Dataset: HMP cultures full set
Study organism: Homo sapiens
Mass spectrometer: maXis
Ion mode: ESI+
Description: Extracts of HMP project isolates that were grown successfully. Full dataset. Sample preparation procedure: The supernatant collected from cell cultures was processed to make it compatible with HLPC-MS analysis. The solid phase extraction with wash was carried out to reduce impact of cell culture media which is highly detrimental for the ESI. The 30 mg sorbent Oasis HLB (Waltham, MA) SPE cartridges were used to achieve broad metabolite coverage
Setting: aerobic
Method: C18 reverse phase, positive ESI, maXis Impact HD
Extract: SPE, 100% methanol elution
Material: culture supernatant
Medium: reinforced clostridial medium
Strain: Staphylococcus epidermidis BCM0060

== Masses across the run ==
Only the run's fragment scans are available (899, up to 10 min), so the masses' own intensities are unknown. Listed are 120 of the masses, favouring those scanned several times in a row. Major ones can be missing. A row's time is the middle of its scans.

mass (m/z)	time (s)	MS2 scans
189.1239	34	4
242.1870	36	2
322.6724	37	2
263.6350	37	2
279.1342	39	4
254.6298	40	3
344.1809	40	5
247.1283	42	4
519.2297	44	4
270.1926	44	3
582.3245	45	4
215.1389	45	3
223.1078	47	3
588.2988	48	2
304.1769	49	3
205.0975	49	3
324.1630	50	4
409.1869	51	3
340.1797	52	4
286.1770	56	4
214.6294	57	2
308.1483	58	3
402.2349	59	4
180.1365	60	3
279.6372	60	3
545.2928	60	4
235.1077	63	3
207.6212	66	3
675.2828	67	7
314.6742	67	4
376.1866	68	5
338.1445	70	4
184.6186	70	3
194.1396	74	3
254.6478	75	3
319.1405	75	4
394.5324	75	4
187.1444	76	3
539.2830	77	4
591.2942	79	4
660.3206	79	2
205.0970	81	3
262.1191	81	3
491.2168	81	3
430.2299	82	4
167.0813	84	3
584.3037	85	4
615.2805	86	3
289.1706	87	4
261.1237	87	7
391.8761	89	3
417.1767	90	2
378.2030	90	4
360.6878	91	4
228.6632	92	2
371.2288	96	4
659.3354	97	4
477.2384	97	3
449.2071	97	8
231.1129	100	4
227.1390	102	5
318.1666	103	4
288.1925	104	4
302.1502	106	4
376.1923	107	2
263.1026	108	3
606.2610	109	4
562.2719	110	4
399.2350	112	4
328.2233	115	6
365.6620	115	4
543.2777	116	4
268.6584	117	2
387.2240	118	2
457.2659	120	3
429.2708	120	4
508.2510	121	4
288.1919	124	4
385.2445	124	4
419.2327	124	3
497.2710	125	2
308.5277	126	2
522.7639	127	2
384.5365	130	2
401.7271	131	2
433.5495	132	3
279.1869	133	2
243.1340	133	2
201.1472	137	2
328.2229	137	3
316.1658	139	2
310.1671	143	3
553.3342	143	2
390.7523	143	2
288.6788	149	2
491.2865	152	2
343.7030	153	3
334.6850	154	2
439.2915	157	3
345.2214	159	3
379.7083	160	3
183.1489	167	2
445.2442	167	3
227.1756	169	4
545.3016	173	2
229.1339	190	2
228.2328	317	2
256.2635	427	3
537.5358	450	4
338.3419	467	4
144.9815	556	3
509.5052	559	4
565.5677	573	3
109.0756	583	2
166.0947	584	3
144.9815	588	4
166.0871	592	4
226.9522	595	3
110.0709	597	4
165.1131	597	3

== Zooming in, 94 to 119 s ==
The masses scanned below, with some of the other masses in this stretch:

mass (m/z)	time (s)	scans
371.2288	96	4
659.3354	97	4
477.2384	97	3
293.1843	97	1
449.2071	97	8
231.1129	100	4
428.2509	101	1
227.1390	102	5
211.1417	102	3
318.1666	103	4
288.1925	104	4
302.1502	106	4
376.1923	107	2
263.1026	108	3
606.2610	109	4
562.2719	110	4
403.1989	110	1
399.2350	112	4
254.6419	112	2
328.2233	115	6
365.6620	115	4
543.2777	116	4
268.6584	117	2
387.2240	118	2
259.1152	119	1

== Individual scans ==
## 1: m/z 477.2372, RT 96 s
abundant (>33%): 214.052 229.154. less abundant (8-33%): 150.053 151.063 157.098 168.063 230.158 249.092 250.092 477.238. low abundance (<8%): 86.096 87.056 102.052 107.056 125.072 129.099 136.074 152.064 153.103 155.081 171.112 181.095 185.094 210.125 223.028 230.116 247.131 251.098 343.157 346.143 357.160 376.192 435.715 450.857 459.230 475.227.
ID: C20H37N4O7S+; most likely C20H36N4O7S as [M+H]+. No structure assigned. (p = 0.89). Likely class: Polypeptides.
Peak formulas, by exact mass:
  214.052 = C9H12NO3S+
  229.154 = C11H21N2O3+
  247.131 = C15H19O3+
  250.092 = C9H16NO7+
  477.238 = C20H37N4O7S+ precursor
Ranked candidates for C20H36N4O7S [M+H]+:
  CCC(C)C(NC(=O)C1CCCN1C(=O)C(CCS(C)=O)NC(=O)C(N)C(C)O)C(=O)O (in silico), p=8%
  CC(C)CC(NC(=O)C1CCCN1C(=O)C(CCS(C)=O)NC(=O)C(N)C(C)O)C(=O)O (in silico), p=3%
  other, p=89%

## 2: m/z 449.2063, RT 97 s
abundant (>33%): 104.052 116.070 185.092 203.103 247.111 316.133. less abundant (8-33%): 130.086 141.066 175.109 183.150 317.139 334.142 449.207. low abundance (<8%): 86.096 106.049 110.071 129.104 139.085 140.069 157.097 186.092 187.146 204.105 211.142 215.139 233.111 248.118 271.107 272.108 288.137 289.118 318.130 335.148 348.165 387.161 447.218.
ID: [M+H]+ of C18H32N4O7S; probably CSCCC(NC(=O)C(NC(=O)C(N)C(C)O)C(C)O)C(=O)N1CCCC1C(=O)O or a near isomer. (p = 0.77). Likely class: Carboxylic acids and derivatives.
Peak formulas, by exact mass:
  86.096 = C5H12N+
  104.052 = C4H10NS+
  106.049 = C3H8NO3+
  110.071 = C5H8N3+
  116.070 = C5H10NO2+
  130.086 = C6H12NO2+
  139.085 = C7H11N2O+
  141.066 = C6H9N2O2+
  157.097 = C7H13N2O2+
  175.109 = C10H13N3+•
  185.092 = C8H13N2O3+
  203.103 = C8H15N2O4+
  215.139 = C10H19N2O3+
  247.111 = C10H19N2O3S+
  272.108 = C16H18NOS+
  288.137 = C12H22N3O3S+
  334.142 = C13H24N3O5S+
  449.207 = C18H33N4O7S+ precursor

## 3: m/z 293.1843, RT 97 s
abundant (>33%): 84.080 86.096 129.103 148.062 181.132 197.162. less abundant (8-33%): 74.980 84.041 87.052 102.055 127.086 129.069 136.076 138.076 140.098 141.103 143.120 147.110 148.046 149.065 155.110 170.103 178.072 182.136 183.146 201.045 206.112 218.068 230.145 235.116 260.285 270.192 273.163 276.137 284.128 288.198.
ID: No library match. Candidate ion formulas, none certain: C16H25N2O3+, score 0.18. By mass alone: 141.103 C7H13N2O+, 102.055 C4H8NO2+, 86.096 C5H12N+, 84.080 C5H10N+. Commonly read as 86.096 (leucine or isoleucine immonium), 84.080 (lysine or pipecolate immonium), though other structures fit.

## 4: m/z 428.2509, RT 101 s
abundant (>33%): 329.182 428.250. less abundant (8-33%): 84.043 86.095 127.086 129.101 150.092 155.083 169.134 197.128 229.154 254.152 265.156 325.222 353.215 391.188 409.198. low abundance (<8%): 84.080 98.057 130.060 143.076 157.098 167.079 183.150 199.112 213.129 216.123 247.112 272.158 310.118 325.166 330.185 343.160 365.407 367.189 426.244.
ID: [M+H]+ of C19H33N5O6; a weak lead is CC(C)C(N)C(=O)N1CCCC1C(=O)NCC(=O)NC(C(=O)NCC(=O)O)C(C)C or something close to it. (p = 0.69). Likely class: Polypeptides.
Peak formulas, by exact mass:
  84.080 = C5H10N+
  86.095 = C5H12N+
  127.086 = C6H11N2O+
  130.060 = C4H8N3O2+
  150.092 = C9H12NO+
  169.134 = C9H17N2O+
  197.128 = C10H17N2O2+
  199.112 = C14H15O+
  229.154 = C11H21N2O3+
  254.152 = C17H20NO+
  272.158 = C12H22N3O4+
  325.222 = C16H29N4O3+
  329.182 = C14H25N4O5+ (C5H9NO lost)
  343.160 = C14H23N4O6+ (C5H11N lost)
  353.215 = C17H29N4O4+ (C2H5NO2 lost)

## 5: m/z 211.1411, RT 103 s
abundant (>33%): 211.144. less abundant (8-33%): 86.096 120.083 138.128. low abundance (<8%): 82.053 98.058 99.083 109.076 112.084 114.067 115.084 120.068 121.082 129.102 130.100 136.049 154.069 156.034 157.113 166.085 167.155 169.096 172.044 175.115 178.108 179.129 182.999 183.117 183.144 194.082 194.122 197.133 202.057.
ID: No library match. No formula scored well. By mass alone: 138.128 C9H16N+, 86.096 C5H12N+. Commonly read as 86.096 (leucine or isoleucine immonium), though other structures fit.

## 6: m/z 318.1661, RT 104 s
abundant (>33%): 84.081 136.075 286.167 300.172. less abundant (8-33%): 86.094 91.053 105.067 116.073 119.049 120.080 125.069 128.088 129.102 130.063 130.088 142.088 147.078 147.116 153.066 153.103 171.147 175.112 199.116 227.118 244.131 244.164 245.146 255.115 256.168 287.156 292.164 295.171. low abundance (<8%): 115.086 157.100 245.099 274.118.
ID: Best ion formula, uncertain: C13H24N3O6+. This scan alone may not settle the call.

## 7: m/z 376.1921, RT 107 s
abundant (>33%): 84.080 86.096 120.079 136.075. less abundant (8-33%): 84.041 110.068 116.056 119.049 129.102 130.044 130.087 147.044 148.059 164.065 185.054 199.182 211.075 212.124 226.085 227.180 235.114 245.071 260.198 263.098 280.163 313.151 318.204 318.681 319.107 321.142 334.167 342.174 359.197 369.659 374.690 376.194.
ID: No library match. No formula scored well. By mass alone: 130.087 C6H12NO2+, 86.096 C5H12N+, 84.080 C5H10N+. Commonly read as 86.096 (leucine or isoleucine immonium), 84.080 (lysine or pipecolate immonium), though other structures fit.

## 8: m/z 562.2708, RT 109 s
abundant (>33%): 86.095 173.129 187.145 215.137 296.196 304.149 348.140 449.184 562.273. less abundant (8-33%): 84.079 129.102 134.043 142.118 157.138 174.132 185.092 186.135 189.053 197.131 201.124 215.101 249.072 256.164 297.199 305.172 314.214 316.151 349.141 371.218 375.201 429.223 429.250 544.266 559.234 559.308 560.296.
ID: C23H40N5O11+; most likely C23H39N5O11 as [M+H]+. No structure assigned. (p = 0.88). Likely class: Carboxylic acids and derivatives.
Peak formulas, by exact mass:
  84.079 = C5H10N+
  86.095 = C5H12N+
  173.129 = C8H17N2O2+
  185.092 = C8H13N2O3+
  186.135 = C7H16N5O+
  187.145 = C9H19N2O2+
  197.131 = C15H17+
  201.124 = C9H17N2O3+
  249.072 = C8H13N2O7+
  256.164 = C12H22N3O3+
  296.196 = C15H26N3O3+
  304.149 = C12H22N3O6+
  348.140 = C13H22N3O8+
  371.218 = C18H31N2O6+
  375.201 = C18H31O8+
  429.223 = C20H33N2O8+
  449.184 = C17H29N4O10+
  562.273 = C23H40N5O11+ precursor

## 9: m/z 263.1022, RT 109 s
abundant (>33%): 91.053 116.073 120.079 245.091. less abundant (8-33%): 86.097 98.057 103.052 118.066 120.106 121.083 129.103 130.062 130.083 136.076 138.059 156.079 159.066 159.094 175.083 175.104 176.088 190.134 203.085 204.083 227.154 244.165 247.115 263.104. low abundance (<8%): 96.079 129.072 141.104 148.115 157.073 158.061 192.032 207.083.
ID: C13H15N2O4+; most likely C13H14N2O4 as [M+H]+. No structure assigned. (p = 0.84).
Peak formulas, by exact mass:
  91.053 = C7H7+
  118.066 = C8H8N+
  136.076 = C8H10NO+
  245.091 = C13H13N2O3+ (H2O lost)
  263.104 = C13H15N2O4+ precursor
Ranked candidates for C13H14N2O4 [M+H]+:
  O=C(O)CC1NC(=O)C(Cc2ccccc2)NC1=O, p=14%
  other, p=86%

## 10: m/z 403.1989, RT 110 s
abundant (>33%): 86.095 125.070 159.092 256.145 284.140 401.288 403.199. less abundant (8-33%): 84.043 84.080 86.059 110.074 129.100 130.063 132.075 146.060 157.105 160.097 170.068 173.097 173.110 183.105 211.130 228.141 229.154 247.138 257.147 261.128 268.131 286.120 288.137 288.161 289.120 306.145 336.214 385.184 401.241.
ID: [M+H]+ of C20H26N4O5; a weak lead is CC(O)C(NC(=O)C(Cc1c[nH]c2ccccc12)NC(=O)C1CCCN1)C(=O)O or something close to it. (p = 0.61). Likely class: Carboxylic acids and derivatives.
Peak formulas, by exact mass:
  84.043 = C4H6NO+
  84.080 = C5H10N+
  86.059 = C4H8NO+
  86.095 = C5H12N+
  125.070 = C6H9N2O+
  132.075 = C4H10N3O2+
  146.060 = C9H8NO+
  159.092 = C10H11N2+
  173.097 = C12H13O+
  211.130 = C10H17N3O2+•
  229.154 = C11H21N2O3+
  247.138 = C9H19N4O4+
  268.131 = C17H18NO2+
  288.137 = C18H16N4+•
  289.120 = C18H15N3O+•
  306.145 = C15H20N3O4+ (C5H7NO lost)
  385.184 = C20H25N4O4+ (H2O lost)
  403.199 = C20H27N4O5+ precursor

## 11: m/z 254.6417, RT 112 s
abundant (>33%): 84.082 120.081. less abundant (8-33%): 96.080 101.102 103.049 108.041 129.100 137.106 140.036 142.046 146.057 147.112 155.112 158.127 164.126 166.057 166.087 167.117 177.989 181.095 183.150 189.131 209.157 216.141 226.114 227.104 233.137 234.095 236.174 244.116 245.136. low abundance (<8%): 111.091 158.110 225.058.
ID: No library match. No formula scored well.

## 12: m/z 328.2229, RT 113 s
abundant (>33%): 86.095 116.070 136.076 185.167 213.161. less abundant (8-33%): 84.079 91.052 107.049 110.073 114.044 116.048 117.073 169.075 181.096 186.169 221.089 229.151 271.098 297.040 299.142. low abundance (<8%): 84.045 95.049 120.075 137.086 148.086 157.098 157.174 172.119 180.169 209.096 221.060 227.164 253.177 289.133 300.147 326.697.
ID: C16H30N3O4+; most likely C16H29N3O4 as [M+H]+. No structure assigned. This scan alone may not settle the call. (p = 0.77).
Peak formulas, by exact mass:
  86.095 = C5H12N+
  95.049 = C6H7O+
  107.049 = C7H7O+
  116.070 = C5H10NO2+
  136.076 = C8H10NO+
  148.086 = C8H10N3+
  169.075 = C11H9N2+
  181.096 = C9H13N2O2+
  227.164 = C13H23O3+
Ranked candidates for C16H29N3O4 [M+H]+:
  Ile-Val-Pro, CCC(C)C(N)C(=O)NC(C(=O)N1CCCC1C(=O)O)C(C)C, p=15%
  Leu-Val-Pro, CC(C)CC(N)C(=O)NC(C(=O)N1CCCC1C(=O)O)C(C)C, p=13%
  Val-Leu-Pro, CC(C)CC(NC(=O)C(N)C(C)C)C(=O)N1CCCC1C(=O)O, p=8%
  Val-Ile-Pro, CCC(C)C(NC(=O)C(N)C(C)C)C(=O)N1CCCC1C(=O)O, p=7%
  other, p=57%

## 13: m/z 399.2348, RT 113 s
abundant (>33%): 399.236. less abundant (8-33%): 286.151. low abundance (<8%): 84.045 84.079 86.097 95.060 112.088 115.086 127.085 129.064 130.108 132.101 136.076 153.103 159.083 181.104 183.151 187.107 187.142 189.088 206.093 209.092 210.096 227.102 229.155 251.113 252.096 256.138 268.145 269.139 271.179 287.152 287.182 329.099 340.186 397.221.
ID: C17H31N6O5+; most likely C17H30N6O5 as [M+H]+. No structure assigned. This scan alone may not settle the call. (p = 0.75).
Peak formulas, by exact mass:
  84.045 = C4H6NO+
  86.097 = C5H12N+
  95.060 = C5H7N2+
  115.086 = C5H11N2O+
  132.101 = C6H14NO2+
  136.076 = C8H10NO+
  153.103 = C8H13N2O+
  187.107 = C8H15N2O3+
  189.088 = C8H9N6+
  206.093 = C10H12N3O2+
  209.092 = C10H13N2O3+
  227.102 = C10H15N2O4+
  229.155 = C11H21N2O3+
  251.113 = C11H15N4O3+
  252.096 = C11H14N3O4+
  256.138 = C10H18N5O3+
  268.145 = C16H18N3O+
  286.151 = C11H20N5O4+
  287.182 = C11H23N6O3+
  340.186 = C16H26N3O5+ (CH5N3 lost)
  399.236 = C17H31N6O5+ precursor

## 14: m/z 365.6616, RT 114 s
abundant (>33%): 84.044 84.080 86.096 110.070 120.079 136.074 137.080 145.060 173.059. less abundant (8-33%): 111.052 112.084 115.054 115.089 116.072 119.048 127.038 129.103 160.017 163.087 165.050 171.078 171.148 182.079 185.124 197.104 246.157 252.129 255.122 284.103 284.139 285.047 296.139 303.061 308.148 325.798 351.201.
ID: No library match. No formula scored well. By mass alone: 115.054 C9H7+, 86.096 C5H12N+, 84.080 C5H10N+, 84.044 C4H6NO+. Commonly read as 86.096 (leucine or isoleucine immonium), 84.080 (lysine or pipecolate immonium), 84.044 (glutamate or glutamine fragment), though other structures fit.

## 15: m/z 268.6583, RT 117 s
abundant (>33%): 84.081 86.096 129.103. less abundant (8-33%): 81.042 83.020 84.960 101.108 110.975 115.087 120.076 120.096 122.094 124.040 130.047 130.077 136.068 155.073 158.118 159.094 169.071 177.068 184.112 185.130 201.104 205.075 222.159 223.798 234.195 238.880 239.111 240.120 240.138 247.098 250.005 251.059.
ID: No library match. No formula scored well.

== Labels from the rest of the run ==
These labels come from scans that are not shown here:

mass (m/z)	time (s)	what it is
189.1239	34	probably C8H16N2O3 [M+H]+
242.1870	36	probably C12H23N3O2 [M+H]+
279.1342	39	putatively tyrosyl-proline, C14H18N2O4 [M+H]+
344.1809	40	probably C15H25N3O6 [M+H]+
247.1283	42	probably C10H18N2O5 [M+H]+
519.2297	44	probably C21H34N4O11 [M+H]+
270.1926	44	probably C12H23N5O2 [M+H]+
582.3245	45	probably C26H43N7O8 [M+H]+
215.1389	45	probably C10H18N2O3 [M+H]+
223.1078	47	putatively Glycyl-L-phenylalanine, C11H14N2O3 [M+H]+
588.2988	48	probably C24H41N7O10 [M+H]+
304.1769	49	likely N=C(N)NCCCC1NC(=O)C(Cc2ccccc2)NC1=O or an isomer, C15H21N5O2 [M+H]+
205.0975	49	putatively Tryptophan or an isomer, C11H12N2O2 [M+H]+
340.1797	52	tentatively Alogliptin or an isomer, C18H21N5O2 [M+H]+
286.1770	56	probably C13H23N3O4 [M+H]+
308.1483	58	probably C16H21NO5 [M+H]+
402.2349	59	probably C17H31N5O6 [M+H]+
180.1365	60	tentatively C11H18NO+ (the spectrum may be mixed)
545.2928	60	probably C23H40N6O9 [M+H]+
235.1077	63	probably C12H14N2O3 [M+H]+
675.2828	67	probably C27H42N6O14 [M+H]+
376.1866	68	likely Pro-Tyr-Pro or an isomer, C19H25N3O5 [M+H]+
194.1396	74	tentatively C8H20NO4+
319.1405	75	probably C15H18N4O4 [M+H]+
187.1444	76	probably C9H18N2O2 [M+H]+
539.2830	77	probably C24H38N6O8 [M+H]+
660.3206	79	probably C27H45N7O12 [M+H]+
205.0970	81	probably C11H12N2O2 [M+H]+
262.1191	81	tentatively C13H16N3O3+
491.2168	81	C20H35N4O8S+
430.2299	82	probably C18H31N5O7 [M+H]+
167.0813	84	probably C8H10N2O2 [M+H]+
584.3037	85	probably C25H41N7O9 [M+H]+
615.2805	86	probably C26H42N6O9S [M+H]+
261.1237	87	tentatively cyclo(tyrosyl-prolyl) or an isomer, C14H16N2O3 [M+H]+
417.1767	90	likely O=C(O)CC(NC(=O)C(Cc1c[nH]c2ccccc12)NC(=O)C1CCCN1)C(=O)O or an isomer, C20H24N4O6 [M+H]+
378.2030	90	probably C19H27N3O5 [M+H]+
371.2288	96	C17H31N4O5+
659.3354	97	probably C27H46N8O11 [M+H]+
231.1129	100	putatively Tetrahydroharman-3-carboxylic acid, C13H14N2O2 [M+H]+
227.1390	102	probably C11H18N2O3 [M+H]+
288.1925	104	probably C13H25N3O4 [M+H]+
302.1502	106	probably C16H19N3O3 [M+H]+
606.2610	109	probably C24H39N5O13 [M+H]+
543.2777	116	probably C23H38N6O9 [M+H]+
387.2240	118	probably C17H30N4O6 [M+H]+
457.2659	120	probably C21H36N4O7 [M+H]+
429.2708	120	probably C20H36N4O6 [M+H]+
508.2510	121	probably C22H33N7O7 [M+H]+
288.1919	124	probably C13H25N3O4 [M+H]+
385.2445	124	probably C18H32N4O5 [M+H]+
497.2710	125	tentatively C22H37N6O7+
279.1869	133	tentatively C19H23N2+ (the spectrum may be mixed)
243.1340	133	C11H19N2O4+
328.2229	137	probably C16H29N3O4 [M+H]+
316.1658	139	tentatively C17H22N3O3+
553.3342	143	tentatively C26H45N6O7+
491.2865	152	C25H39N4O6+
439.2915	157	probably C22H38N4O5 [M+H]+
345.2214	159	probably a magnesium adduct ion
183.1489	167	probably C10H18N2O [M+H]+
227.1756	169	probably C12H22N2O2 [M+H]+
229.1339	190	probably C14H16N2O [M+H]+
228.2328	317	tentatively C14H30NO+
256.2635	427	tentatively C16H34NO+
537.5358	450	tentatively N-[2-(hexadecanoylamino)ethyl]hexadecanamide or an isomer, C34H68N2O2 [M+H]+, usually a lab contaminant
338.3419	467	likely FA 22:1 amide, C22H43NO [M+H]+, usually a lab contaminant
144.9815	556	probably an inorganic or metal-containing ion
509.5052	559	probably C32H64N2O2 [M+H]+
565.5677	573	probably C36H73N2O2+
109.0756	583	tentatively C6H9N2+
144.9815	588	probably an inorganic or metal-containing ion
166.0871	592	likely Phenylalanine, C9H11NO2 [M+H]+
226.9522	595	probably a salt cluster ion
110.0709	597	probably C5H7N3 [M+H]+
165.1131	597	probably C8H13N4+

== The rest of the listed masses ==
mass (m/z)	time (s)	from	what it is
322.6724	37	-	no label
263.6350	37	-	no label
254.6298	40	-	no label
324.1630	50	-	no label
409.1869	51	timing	probably [2M+H]+ of the molecule that gives 205.0975 (putatively Tryptophan or an isomer)
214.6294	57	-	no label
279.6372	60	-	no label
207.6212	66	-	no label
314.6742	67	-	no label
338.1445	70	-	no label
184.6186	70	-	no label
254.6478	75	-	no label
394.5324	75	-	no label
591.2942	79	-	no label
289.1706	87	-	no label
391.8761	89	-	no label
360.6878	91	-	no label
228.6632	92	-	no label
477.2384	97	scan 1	probably C20H36N4O7S [M+H]+
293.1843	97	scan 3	no label
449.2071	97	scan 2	likely CSCCC(NC(=O)C(NC(=O)C(N)C(C)O)C(C)O)C(=O)N1CCCC1C(=O)O or an isomer, C18H32N4O7S [M+H]+
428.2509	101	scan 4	tentatively CC(C)C(N)C(=O)N1CCCC1C(=O)NCC(=O)NC(C(=O)NCC(=O)O)C(C)C or an isomer, C19H33N5O6 [M+H]+
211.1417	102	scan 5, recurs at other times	no label (perhaps background, or a peak's tail)
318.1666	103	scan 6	tentatively C13H24N3O6+
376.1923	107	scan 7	no label
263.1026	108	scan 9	probably C13H14N2O4 [M+H]+
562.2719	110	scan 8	probably C23H39N5O11 [M+H]+
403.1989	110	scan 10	tentatively CC(O)C(NC(=O)C(Cc1c[nH]c2ccccc12)NC(=O)C1CCCN1)C(=O)O or an isomer, C20H26N4O5 [M+H]+
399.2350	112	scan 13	probably C17H30N6O5 [M+H]+
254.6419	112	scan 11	no label
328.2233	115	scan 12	probably C16H29N3O4 [M+H]+
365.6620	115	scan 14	no label
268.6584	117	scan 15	no label
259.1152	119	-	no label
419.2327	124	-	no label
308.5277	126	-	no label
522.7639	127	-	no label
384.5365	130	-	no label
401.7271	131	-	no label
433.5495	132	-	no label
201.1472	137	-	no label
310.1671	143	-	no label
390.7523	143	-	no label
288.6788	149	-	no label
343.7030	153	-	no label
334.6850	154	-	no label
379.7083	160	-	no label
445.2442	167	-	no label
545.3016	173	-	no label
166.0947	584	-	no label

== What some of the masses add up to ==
- At 49 s, 2 masses probably come from one molecule, putatively Tryptophan or an isomer (C11H12N2O2): 205.0975 [M+H]+ and 409.1869 [2M+H]+.